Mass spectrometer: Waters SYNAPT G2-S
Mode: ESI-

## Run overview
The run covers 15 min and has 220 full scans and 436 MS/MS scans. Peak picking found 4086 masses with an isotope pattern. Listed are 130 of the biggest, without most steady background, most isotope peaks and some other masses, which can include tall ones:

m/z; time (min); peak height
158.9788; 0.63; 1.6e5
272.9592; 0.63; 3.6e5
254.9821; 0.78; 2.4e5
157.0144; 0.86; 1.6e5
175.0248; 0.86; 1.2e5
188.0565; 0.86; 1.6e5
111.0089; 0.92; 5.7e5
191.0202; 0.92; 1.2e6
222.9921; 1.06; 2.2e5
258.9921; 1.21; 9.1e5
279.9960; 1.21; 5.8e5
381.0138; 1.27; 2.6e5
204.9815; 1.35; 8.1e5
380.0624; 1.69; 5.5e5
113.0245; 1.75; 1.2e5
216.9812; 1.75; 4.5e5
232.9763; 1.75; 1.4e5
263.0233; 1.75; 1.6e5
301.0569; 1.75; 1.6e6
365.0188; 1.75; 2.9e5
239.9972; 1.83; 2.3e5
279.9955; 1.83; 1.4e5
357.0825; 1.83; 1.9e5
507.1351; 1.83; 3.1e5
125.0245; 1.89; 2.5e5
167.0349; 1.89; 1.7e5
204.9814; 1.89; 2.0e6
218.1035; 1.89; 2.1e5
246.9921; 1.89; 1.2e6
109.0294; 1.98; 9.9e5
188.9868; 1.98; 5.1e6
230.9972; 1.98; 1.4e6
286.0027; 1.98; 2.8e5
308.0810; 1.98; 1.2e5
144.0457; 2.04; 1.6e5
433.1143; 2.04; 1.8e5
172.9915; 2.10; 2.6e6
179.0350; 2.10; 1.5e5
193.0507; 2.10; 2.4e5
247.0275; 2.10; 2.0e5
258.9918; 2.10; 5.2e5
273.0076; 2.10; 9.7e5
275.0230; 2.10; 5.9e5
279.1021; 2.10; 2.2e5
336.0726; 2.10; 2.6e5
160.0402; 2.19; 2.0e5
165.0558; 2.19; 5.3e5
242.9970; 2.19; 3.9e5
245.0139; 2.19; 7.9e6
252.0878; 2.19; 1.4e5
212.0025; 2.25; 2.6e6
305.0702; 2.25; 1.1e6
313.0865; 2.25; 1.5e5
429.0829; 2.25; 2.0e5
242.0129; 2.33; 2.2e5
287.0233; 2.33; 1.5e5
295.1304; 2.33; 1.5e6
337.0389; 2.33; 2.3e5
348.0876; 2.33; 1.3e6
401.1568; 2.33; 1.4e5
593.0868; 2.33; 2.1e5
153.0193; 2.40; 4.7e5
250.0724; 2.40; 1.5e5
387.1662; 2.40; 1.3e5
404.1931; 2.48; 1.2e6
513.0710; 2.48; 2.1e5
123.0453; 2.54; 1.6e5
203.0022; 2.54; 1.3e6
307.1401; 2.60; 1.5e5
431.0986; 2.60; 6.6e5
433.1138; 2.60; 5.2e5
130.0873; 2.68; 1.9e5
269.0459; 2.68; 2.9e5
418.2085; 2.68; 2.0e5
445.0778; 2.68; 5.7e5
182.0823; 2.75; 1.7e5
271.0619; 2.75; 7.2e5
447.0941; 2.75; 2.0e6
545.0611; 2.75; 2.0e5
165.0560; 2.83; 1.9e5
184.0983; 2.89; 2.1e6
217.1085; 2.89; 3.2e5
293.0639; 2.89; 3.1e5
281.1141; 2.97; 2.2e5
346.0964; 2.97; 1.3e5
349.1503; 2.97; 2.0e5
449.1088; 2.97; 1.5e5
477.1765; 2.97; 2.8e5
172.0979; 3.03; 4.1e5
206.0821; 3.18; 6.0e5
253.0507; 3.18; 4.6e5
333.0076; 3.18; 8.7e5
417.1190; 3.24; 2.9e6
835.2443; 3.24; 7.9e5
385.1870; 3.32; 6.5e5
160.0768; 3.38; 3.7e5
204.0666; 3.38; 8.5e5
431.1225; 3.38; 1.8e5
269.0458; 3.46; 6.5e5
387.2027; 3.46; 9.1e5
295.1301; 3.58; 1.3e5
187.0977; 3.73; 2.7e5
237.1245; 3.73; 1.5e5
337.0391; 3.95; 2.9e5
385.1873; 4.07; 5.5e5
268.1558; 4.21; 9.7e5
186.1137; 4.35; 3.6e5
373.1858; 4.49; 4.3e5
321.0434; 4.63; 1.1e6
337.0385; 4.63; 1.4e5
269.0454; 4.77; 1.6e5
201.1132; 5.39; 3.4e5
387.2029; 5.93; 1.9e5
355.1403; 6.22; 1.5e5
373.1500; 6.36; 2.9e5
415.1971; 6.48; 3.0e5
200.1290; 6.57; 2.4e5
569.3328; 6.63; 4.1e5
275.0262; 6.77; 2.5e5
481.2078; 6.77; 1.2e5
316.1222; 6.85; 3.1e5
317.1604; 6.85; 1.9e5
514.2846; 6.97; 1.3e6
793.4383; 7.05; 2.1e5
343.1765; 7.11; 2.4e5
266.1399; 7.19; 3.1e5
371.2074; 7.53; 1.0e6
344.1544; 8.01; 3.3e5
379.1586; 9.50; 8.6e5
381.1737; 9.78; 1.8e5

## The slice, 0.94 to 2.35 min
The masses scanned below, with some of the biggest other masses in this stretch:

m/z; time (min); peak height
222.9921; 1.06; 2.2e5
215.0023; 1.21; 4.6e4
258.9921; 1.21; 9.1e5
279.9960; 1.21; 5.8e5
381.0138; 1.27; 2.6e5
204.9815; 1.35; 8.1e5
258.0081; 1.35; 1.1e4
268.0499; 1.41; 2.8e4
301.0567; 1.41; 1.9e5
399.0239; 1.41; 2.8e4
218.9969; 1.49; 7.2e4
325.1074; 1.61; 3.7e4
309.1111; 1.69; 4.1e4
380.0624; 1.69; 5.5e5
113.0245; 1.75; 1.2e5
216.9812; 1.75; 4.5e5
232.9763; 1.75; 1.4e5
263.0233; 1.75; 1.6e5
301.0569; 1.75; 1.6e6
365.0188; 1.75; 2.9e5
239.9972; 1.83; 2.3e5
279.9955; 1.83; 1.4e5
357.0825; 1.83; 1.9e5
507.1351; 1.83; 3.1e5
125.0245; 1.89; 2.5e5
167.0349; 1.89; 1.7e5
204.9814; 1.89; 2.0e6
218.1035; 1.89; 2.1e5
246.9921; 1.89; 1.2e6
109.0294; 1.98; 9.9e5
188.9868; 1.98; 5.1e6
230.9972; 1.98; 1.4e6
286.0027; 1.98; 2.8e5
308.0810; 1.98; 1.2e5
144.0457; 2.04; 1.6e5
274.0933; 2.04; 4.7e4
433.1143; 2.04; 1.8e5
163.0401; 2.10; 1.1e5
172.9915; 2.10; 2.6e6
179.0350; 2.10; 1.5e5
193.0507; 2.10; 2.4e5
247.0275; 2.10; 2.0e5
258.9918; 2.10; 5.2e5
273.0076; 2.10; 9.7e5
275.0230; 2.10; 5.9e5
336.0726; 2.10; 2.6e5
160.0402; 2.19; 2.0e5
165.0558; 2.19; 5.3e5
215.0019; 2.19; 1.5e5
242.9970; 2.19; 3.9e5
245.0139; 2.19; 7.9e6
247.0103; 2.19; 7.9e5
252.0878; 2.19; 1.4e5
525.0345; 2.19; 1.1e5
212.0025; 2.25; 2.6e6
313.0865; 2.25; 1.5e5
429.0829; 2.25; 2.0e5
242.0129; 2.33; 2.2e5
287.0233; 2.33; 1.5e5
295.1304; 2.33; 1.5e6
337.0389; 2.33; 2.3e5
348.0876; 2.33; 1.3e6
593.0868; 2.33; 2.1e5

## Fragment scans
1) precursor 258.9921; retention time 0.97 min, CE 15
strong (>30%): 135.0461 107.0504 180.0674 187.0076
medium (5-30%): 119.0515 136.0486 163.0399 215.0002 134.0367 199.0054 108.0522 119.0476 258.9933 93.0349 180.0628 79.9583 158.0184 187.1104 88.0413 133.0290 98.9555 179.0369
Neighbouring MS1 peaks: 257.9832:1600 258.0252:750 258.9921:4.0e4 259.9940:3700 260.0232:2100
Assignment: Tentative composition C9H7O7S-.
Peak formulas, by exact mass:
- m/z 93.0349 C6H5O-
- m/z 107.0504 C7H7O-
- m/z 119.0515 C8H7O-
- m/z 133.0290 C8H5O2-
- m/z 135.0461 C8H7O2-
- m/z 163.0399 C9H7O3- (loss of O4S)
- m/z 187.0076 C7H7O4S- (loss of C2O3)
- m/z 215.0002 C8H7O5S- (loss of CO2)
- m/z 258.9933 precursor

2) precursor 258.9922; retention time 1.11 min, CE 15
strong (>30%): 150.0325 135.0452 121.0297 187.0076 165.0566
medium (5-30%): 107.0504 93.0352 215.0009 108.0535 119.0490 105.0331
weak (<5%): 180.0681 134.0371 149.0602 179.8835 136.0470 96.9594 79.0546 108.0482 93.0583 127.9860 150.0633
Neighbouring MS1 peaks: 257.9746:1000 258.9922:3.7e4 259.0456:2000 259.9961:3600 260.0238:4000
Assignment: C9H7O7S-; most likely C9H8O7S as [M-H]-. No structure assigned.
Peak formulas, by exact mass:
- m/z 93.0352 C6H5O-
- m/z 107.0504 C7H7O-
- m/z 119.0490 C8H7O-
- m/z 121.0297 C7H5O2-
- m/z 135.0452 C8H7O2-
- m/z 187.0076 C7H7O4S- (loss of C2O3)
- m/z 215.0009 C8H7O5S- (loss of CO2)
Chance of each structure for C9H8O7S [M-H]-:
- 11% 2-oxo-3-[4-(sulfooxy)phenyl]propanoic acid, O=C(O)C(=O)Cc1ccc(OS(=O)(=O)O)cc1
- 89% none of these

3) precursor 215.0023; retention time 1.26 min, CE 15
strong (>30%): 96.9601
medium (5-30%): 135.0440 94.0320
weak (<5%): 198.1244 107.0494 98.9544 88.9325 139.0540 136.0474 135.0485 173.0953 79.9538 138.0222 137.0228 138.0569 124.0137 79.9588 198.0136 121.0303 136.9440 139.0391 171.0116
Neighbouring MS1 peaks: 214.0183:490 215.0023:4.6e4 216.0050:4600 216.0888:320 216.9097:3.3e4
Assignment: C8H7O5S-; most likely C8H8O5S as [M-H]-. No structure assigned.
Peak formulas, by exact mass:
- m/z 96.9601 HO4S-
- m/z 135.0440 C8H7O2- (loss of SO3)

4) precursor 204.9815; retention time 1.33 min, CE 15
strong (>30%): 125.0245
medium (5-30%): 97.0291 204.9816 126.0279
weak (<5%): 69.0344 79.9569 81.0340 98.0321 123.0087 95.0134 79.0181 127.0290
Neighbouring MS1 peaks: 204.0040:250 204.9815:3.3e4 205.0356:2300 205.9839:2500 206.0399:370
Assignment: C6H5O6S-; most likely C6H6O6S as [M-H]-. No structure assigned. Class: Organic sulfuric acids and derivatives.
Peak formulas, by exact mass:
- m/z 97.0291 C5H5O2-
- m/z 125.0245 C6H5O3- (loss of SO3)
- m/z 204.9816 precursor
Chance of each structure for C6H6O6S [M-H]-:
- 6% Pyrogallol-2-O-sulfate, O=S(=O)(O)Oc1c(O)cccc1O
- 6% 4-hydroxycatechol sulfate, O=S(=O)(O)Oc1cc(O)ccc1O
- 4% Pyrogallol-1-O-sulphate, O=S(=O)(O)Oc1cccc(O)c1O
- 4% (3,4-dihydroxyphenyl) hydrogen sulfate, O=S(=O)(O)Oc1ccc(O)c(O)c1 (in silico)
- 80% none of these

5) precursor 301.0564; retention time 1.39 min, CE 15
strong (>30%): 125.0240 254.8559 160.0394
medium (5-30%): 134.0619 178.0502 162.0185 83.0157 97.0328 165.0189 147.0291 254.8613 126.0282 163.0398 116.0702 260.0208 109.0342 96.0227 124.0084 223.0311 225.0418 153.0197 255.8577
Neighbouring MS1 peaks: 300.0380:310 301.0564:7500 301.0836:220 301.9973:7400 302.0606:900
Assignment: Tentative composition C12H13O9-. Much of the strong signal is not assigned to this ion.

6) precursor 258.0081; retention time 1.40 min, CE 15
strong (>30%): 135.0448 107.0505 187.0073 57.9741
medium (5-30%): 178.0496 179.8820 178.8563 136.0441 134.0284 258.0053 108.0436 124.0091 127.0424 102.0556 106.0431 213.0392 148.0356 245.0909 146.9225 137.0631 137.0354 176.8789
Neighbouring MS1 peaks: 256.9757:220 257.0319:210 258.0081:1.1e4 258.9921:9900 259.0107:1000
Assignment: Tentative composition C9H8NO6S-.
Peak formulas, by exact mass:
- m/z 107.0505 C7H7O-
- m/z 135.0448 C8H7O2-
- m/z 178.0496 C9H8NO3- (loss of SO3)
- m/z 187.0073 C7H7O4S- (loss of C2HNO2)
- m/z 258.0053 precursor

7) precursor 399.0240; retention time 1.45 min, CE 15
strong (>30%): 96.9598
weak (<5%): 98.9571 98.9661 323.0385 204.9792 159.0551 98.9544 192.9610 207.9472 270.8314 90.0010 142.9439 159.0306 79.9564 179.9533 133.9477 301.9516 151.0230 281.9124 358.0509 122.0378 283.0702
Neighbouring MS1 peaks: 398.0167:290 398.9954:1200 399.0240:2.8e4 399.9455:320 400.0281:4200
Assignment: Composition C12H15O13S-; not identified further. Another ion of the same compound would help confirm this.
Peak formulas, by exact mass:
- m/z 96.9598 HO4S-

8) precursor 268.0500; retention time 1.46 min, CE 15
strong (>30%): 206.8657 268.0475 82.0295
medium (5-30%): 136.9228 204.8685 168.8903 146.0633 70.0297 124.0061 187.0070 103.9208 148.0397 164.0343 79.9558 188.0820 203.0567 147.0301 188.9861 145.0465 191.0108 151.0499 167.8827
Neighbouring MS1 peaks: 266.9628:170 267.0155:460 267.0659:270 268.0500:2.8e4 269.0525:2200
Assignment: Mass differences fit HPO3 to 188.0820. Fragments with one fitting formula: 70.0297 C3H4NO-.

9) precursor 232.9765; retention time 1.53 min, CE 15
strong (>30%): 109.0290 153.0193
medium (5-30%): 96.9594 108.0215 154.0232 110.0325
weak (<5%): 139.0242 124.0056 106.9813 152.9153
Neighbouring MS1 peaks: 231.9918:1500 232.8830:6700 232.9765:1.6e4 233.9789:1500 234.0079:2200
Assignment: Composition C7H5O7S-; not identified further. Class: Organic sulfuric acids and derivatives.
Peak formulas, by exact mass:
- m/z 96.9594 HO4S-
- m/z 109.0290 C6H5O2-
- m/z 153.0193 C7H5O4- (loss of SO3)

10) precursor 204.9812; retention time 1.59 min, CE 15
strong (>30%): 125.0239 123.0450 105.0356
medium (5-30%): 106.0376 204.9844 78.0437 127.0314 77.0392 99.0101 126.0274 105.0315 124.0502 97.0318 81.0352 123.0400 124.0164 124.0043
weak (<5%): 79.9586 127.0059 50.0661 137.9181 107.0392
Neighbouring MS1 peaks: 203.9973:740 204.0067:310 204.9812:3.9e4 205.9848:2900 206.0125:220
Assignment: C6H5O6S-; most likely C6H6O6S as [M-H]-. No structure assigned.

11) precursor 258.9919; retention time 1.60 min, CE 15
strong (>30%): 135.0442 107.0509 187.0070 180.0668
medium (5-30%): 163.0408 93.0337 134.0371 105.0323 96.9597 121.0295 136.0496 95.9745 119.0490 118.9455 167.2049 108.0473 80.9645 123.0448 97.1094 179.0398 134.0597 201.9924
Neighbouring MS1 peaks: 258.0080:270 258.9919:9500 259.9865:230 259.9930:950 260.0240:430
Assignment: Tentative composition C9H7O7S-.
Peak formulas, by exact mass:
- m/z 80.9645 HO3S-
- m/z 93.0337 C6H5O-
- m/z 96.9597 HO4S-
- m/z 107.0509 C7H7O-
- m/z 119.0490 C8H7O-
- m/z 121.0295 C7H5O2-
- m/z 123.0448 C7H7O2-
- m/z 135.0442 C8H7O2-
- m/z 163.0408 C9H7O3- (loss of O4S)
- m/z 187.0070 C7H7O4S- (loss of C2O3)
Chance of each structure for C9H8O7S [M-H]-:
- 6% 2-oxo-3-[4-(sulfooxy)phenyl]propanoic acid, O=C(O)C(=O)Cc1ccc(OS(=O)(=O)O)cc1
- 5% 2-hydroxy-3-(4-sulfooxyphenyl)prop-2-enoic acid, O=C(O)C(O)=Cc1ccc(OS(=O)(=O)O)cc1
- 5% Caffeic acid 4-O-sulfate, O=C(O)C=Cc1ccc(OS(=O)(=O)O)c(O)c1
- 4% caffeic acid 3-sulfate, O=C(O)C=Cc1ccc(O)c(OS(=O)(=O)O)c1
- 80% none of these

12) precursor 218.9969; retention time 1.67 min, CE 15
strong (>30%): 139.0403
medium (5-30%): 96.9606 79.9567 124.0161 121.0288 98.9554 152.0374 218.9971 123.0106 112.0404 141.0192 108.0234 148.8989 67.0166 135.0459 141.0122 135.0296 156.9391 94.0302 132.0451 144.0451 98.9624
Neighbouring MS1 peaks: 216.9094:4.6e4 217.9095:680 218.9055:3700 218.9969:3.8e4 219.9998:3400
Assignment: C7H7O6S-; most likely C7H8O6S as [M-H]-. No structure assigned. Class: Organic sulfuric acids and derivatives.
Peak formulas, by exact mass:
- m/z 96.9606 HO4S-
- m/z 121.0288 C7H5O2- (loss of H2O4S)
- m/z 139.0403 C7H7O3- (loss of SO3)
- m/z 141.0192 C6H5O4- (loss of CH2O2S)
- m/z 218.9971 precursor

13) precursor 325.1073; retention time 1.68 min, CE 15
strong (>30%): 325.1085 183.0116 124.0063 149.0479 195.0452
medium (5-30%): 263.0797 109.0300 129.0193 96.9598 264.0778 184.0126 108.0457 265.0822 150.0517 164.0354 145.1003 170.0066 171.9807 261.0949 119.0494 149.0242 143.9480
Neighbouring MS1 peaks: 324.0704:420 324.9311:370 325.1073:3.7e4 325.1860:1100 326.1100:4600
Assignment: Tentative composition C11H21N2O7S-. The call may need more than this one scan.
Peak formulas, by exact mass:
- m/z 96.9598 HO4S-
- m/z 108.0457 C6H6NO-
- m/z 109.0300 C6H5O2-
- m/z 119.0494 C8H7O-
- m/z 124.0063 C2H6NO3S-
- m/z 129.0193 C5H5O4-
- m/z 149.0242 C8H5O3-
- m/z 164.0354 C8H6NO3-
- m/z 183.0116 C8H7O3S-
- m/z 195.0452 C5H11N2O4S-
- m/z 325.1085 precursor
Chance of each structure for C11H22N2O7S [M-H]-:
- 41% CC(C)(CO)C(O)C(=O)NCCC(=O)NCCS(=O)(=O)O
- 59% none of these

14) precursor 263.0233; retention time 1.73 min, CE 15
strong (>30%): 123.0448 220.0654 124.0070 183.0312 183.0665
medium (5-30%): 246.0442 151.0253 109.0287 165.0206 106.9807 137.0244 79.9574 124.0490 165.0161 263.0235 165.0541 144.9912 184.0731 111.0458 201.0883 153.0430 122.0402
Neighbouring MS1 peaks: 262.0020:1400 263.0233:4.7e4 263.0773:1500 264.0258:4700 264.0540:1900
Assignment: Tentative composition C9H11O7S-. Class: Organic sulfuric acids and derivatives.
Peak formulas, by exact mass:
- m/z 106.9807 C2H3O3S-
- m/z 109.0287 C6H5O2-
- m/z 111.0458 C6H7O2-
- m/z 123.0448 C7H7O2-
- m/z 137.0244 C7H5O3-
- m/z 151.0253 C4H7O6-
- m/z 165.0206 C8H5O4-
- m/z 183.0312 C8H7O5- (loss of CH4O2S)
- m/z 183.0665 C9H11O4- (loss of SO3)
- m/z 263.0235 precursor
Chance of each structure for C9H12O7S [M-H]-:
- 18% COc1cc(C(O)CO)ccc1OS(=O)(=O)O
- 82% none of these

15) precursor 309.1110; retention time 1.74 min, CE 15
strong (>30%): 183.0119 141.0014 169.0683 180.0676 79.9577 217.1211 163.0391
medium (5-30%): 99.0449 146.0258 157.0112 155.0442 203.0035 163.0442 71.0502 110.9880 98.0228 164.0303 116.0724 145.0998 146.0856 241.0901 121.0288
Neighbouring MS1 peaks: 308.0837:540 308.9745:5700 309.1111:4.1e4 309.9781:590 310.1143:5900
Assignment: Mass differences fit C5H7NO3 to 180.0676. Fragments with one fitting formula: 116.0724 C5H10NO2-.

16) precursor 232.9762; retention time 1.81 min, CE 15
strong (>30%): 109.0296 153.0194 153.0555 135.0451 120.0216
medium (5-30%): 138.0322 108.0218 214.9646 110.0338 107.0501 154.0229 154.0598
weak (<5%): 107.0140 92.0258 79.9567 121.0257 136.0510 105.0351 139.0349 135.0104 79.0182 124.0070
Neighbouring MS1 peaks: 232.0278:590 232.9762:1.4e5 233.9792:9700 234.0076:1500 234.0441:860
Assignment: C7H5O7S-; most likely C7H6O7S as [M-H]-. No structure assigned. Class: Organic sulfuric acids and derivatives.
Peak formulas, by exact mass:
- m/z 109.0296 C6H5O2-
- m/z 153.0194 C7H5O4- (loss of SO3)

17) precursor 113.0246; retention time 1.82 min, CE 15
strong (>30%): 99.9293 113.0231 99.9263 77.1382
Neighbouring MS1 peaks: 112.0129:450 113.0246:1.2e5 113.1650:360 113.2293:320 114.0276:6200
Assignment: Composition C5H5O3-; not identified further. Much of the strong signal is not assigned to this ion.

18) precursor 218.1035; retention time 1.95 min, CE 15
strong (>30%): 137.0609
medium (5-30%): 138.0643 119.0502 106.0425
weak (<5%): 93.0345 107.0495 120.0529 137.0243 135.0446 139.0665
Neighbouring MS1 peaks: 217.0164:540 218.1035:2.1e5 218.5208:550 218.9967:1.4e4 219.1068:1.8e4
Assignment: Tentative composition C9H16NO5-.
Peak formulas, by exact mass:
- m/z 119.0502 C8H7O-
- m/z 137.0609 C8H9O2-

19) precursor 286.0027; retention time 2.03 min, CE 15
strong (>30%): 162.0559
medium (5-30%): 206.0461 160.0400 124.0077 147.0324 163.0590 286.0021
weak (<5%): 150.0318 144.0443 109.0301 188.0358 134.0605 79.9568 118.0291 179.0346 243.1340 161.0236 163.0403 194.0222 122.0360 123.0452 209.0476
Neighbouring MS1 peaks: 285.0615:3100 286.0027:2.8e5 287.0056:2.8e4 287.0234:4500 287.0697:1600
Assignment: Composition C10H8NO7S-; not identified further.
Peak formulas, by exact mass:
- m/z 109.0301 C6H5O2-
- m/z 134.0605 C8H8NO-
- m/z 144.0443 C9H6NO-
- m/z 160.0400 C9H6NO2-
- m/z 162.0559 C9H8NO2-
- m/z 188.0358 C10H6NO3- (loss of H2O4S)
- m/z 206.0461 C10H8NO4- (loss of SO3)
- m/z 286.0021 precursor
Chance of each structure for C10H9NO7S [M-H]-:
- 14% O=C(O)CC1C(=O)Nc2ccc(OS(=O)(=O)O)cc21 (in silico)
- 86% none of these

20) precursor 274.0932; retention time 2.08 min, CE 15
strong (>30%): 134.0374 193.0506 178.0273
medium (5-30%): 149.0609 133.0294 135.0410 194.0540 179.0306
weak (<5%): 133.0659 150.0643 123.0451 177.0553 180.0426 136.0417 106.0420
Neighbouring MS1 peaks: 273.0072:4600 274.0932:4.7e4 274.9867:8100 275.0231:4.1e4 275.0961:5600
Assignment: Tentative formulas, best first: C11H16NO7-, score 0.87. If C11H16NO7-: assigned product ions: 193.0506 C10H9O4-, 149.0609 C9H9O2-, 133.0294 C8H5O2-.

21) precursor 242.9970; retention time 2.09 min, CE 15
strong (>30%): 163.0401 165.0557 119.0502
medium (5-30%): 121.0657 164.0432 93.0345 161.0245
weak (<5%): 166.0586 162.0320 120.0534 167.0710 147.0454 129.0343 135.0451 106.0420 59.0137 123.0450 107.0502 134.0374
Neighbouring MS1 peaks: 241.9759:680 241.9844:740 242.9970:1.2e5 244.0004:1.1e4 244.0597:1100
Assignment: C9H7O6S-; most likely C9H8O6S as [M-H]-. No structure assigned.
Peak formulas, by exact mass:
- m/z 93.0345 C6H5O-
- m/z 119.0502 C8H7O-
- m/z 161.0245 C9H5O3- (loss of H2O3S)
- m/z 163.0401 C9H7O3- (loss of SO3)
Chance of each structure for C9H8O6S [M-H]-:
- 11% 3-Hydroxycinnamate sulfate, O=C(O)C=Cc1cccc(OS(=O)(=O)O)c1
- 89% none of these

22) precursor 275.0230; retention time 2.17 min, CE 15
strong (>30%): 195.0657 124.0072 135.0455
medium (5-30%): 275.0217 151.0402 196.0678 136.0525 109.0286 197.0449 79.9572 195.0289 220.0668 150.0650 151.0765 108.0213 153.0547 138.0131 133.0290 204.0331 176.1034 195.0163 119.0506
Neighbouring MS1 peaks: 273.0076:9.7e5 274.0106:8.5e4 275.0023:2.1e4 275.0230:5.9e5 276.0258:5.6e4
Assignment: C10H11O7S-; most likely C10H12O7S as [M-H]-. No structure assigned.
Peak formulas, by exact mass:
- m/z 109.0286 C6H5O2-
- m/z 119.0506 C8H7O-
- m/z 133.0290 C8H5O2-
- m/z 135.0455 C8H7O2-
- m/z 151.0402 C8H7O3-
- m/z 151.0765 C9H11O2-
- m/z 153.0547 C8H9O3-
- m/z 195.0289 C9H7O5- (loss of CH4O2S)
- m/z 195.0657 C10H11O4- (loss of SO3)
- m/z 197.0449 C9H9O5- (loss of CH2O2S)
- m/z 275.0217 precursor

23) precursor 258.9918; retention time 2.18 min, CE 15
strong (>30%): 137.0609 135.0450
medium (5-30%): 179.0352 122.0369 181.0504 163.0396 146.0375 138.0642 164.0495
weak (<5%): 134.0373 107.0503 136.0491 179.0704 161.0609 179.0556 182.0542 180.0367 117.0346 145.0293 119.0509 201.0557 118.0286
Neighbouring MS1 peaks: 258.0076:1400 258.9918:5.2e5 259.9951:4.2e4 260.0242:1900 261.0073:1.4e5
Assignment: Tentative composition C9H7O7S-. Much of the strong signal is not assigned to this ion.

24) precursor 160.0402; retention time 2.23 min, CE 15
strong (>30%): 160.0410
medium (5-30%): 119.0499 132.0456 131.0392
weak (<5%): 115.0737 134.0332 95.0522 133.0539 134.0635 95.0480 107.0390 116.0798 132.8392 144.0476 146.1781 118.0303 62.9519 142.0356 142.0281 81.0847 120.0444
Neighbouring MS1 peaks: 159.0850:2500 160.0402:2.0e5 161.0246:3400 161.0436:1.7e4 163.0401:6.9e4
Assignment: C9H6NO2-; most likely C9H7NO2 as [M-H]-. No structure assigned.

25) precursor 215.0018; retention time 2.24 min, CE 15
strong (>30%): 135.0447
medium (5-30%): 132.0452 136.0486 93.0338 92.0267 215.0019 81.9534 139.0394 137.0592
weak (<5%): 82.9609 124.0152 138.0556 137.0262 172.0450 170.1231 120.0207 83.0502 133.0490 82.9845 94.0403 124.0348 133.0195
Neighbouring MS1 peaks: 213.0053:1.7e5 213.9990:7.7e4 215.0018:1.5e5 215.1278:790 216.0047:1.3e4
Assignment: Mass differences fit SO3 to 135.0447. Tentative formulas, best first: C8H7O5S-, score 0.94. The first would be C8H8O5S as [M-H]-. If C8H7O5S-: fragments: 139.0394 C7H7O3-, 135.0447 C8H7O2-, 93.0338 C6H5O-.

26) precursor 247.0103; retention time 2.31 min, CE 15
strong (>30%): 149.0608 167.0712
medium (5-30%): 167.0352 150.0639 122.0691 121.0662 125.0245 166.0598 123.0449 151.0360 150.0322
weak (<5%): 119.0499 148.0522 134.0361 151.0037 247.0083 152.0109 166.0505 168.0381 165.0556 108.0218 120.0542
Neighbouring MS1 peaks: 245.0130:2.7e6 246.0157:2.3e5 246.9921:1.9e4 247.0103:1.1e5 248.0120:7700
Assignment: Tentatively 3-(3-Hydroxyphenyl)propionic acid sulfate, O=C(O)CCc1cccc(OS(=O)(=O)O)c1 (C9H10O6S, [M-H]-). The selected precursor is its M+2 isotope peak.

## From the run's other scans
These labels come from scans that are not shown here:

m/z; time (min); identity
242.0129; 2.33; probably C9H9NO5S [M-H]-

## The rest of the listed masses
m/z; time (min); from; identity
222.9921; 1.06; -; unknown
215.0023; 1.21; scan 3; probably C8H8O5S [M-H]-
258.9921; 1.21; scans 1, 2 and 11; probably C9H8O7S [M-H]-
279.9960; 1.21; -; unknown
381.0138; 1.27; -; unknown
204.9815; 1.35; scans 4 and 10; probably C6H6O6S [M-H]-
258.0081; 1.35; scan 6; tentatively C9H8NO6S-
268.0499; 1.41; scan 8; unknown
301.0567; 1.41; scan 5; tentatively C12H13O9- (the spectrum may be mixed)
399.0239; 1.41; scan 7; probably C12H15O13S-
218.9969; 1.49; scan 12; probably C7H8O6S [M-H]-
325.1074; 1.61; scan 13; tentatively C11H21N2O7S-
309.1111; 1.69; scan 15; unknown
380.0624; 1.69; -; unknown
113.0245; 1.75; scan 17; probably C5H5O3- (the spectrum may be mixed)
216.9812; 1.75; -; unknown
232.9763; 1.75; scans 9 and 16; probably C7H6O7S [M-H]-
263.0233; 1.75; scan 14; tentatively C9H11O7S-
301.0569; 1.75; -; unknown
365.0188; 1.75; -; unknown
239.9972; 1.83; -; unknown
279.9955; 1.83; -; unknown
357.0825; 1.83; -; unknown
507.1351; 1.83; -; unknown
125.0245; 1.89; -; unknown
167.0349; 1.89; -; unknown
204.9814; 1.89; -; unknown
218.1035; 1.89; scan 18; tentatively C9H16NO5-
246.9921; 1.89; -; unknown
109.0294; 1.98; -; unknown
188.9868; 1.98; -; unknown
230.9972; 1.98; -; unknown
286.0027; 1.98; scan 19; C10H8NO7S-
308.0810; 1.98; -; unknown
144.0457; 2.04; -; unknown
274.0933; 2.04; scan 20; unknown
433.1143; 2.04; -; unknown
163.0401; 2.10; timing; probably an in-source fragment of the molecule that gives 242.9970 (C9H8O6S)
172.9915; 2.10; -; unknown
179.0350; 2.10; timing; probably an in-source fragment of the molecule that gives 258.9918 (tentatively C9H7O7S-)
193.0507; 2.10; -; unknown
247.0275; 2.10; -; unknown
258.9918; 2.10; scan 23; tentatively C9H7O7S- (the spectrum may be mixed)
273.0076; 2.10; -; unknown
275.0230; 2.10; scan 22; probably C10H12O7S [M-H]-
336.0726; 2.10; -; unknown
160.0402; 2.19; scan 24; probably C9H7NO2 [M-H]-
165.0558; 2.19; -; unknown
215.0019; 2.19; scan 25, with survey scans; probably an isotope peak of 212.0025
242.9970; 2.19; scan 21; probably C9H8O6S [M-H]-
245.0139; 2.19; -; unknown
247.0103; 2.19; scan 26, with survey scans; probably an isotope peak of 245.0139
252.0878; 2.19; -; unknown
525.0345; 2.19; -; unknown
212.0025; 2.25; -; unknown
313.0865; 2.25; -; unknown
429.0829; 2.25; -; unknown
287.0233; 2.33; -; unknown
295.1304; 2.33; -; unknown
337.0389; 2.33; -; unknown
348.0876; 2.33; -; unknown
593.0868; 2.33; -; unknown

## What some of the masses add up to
- At 2.19 min, 2 masses probably come from one molecule, C9H8O6S: 242.9970 [M-H]- and 163.0401 fragment.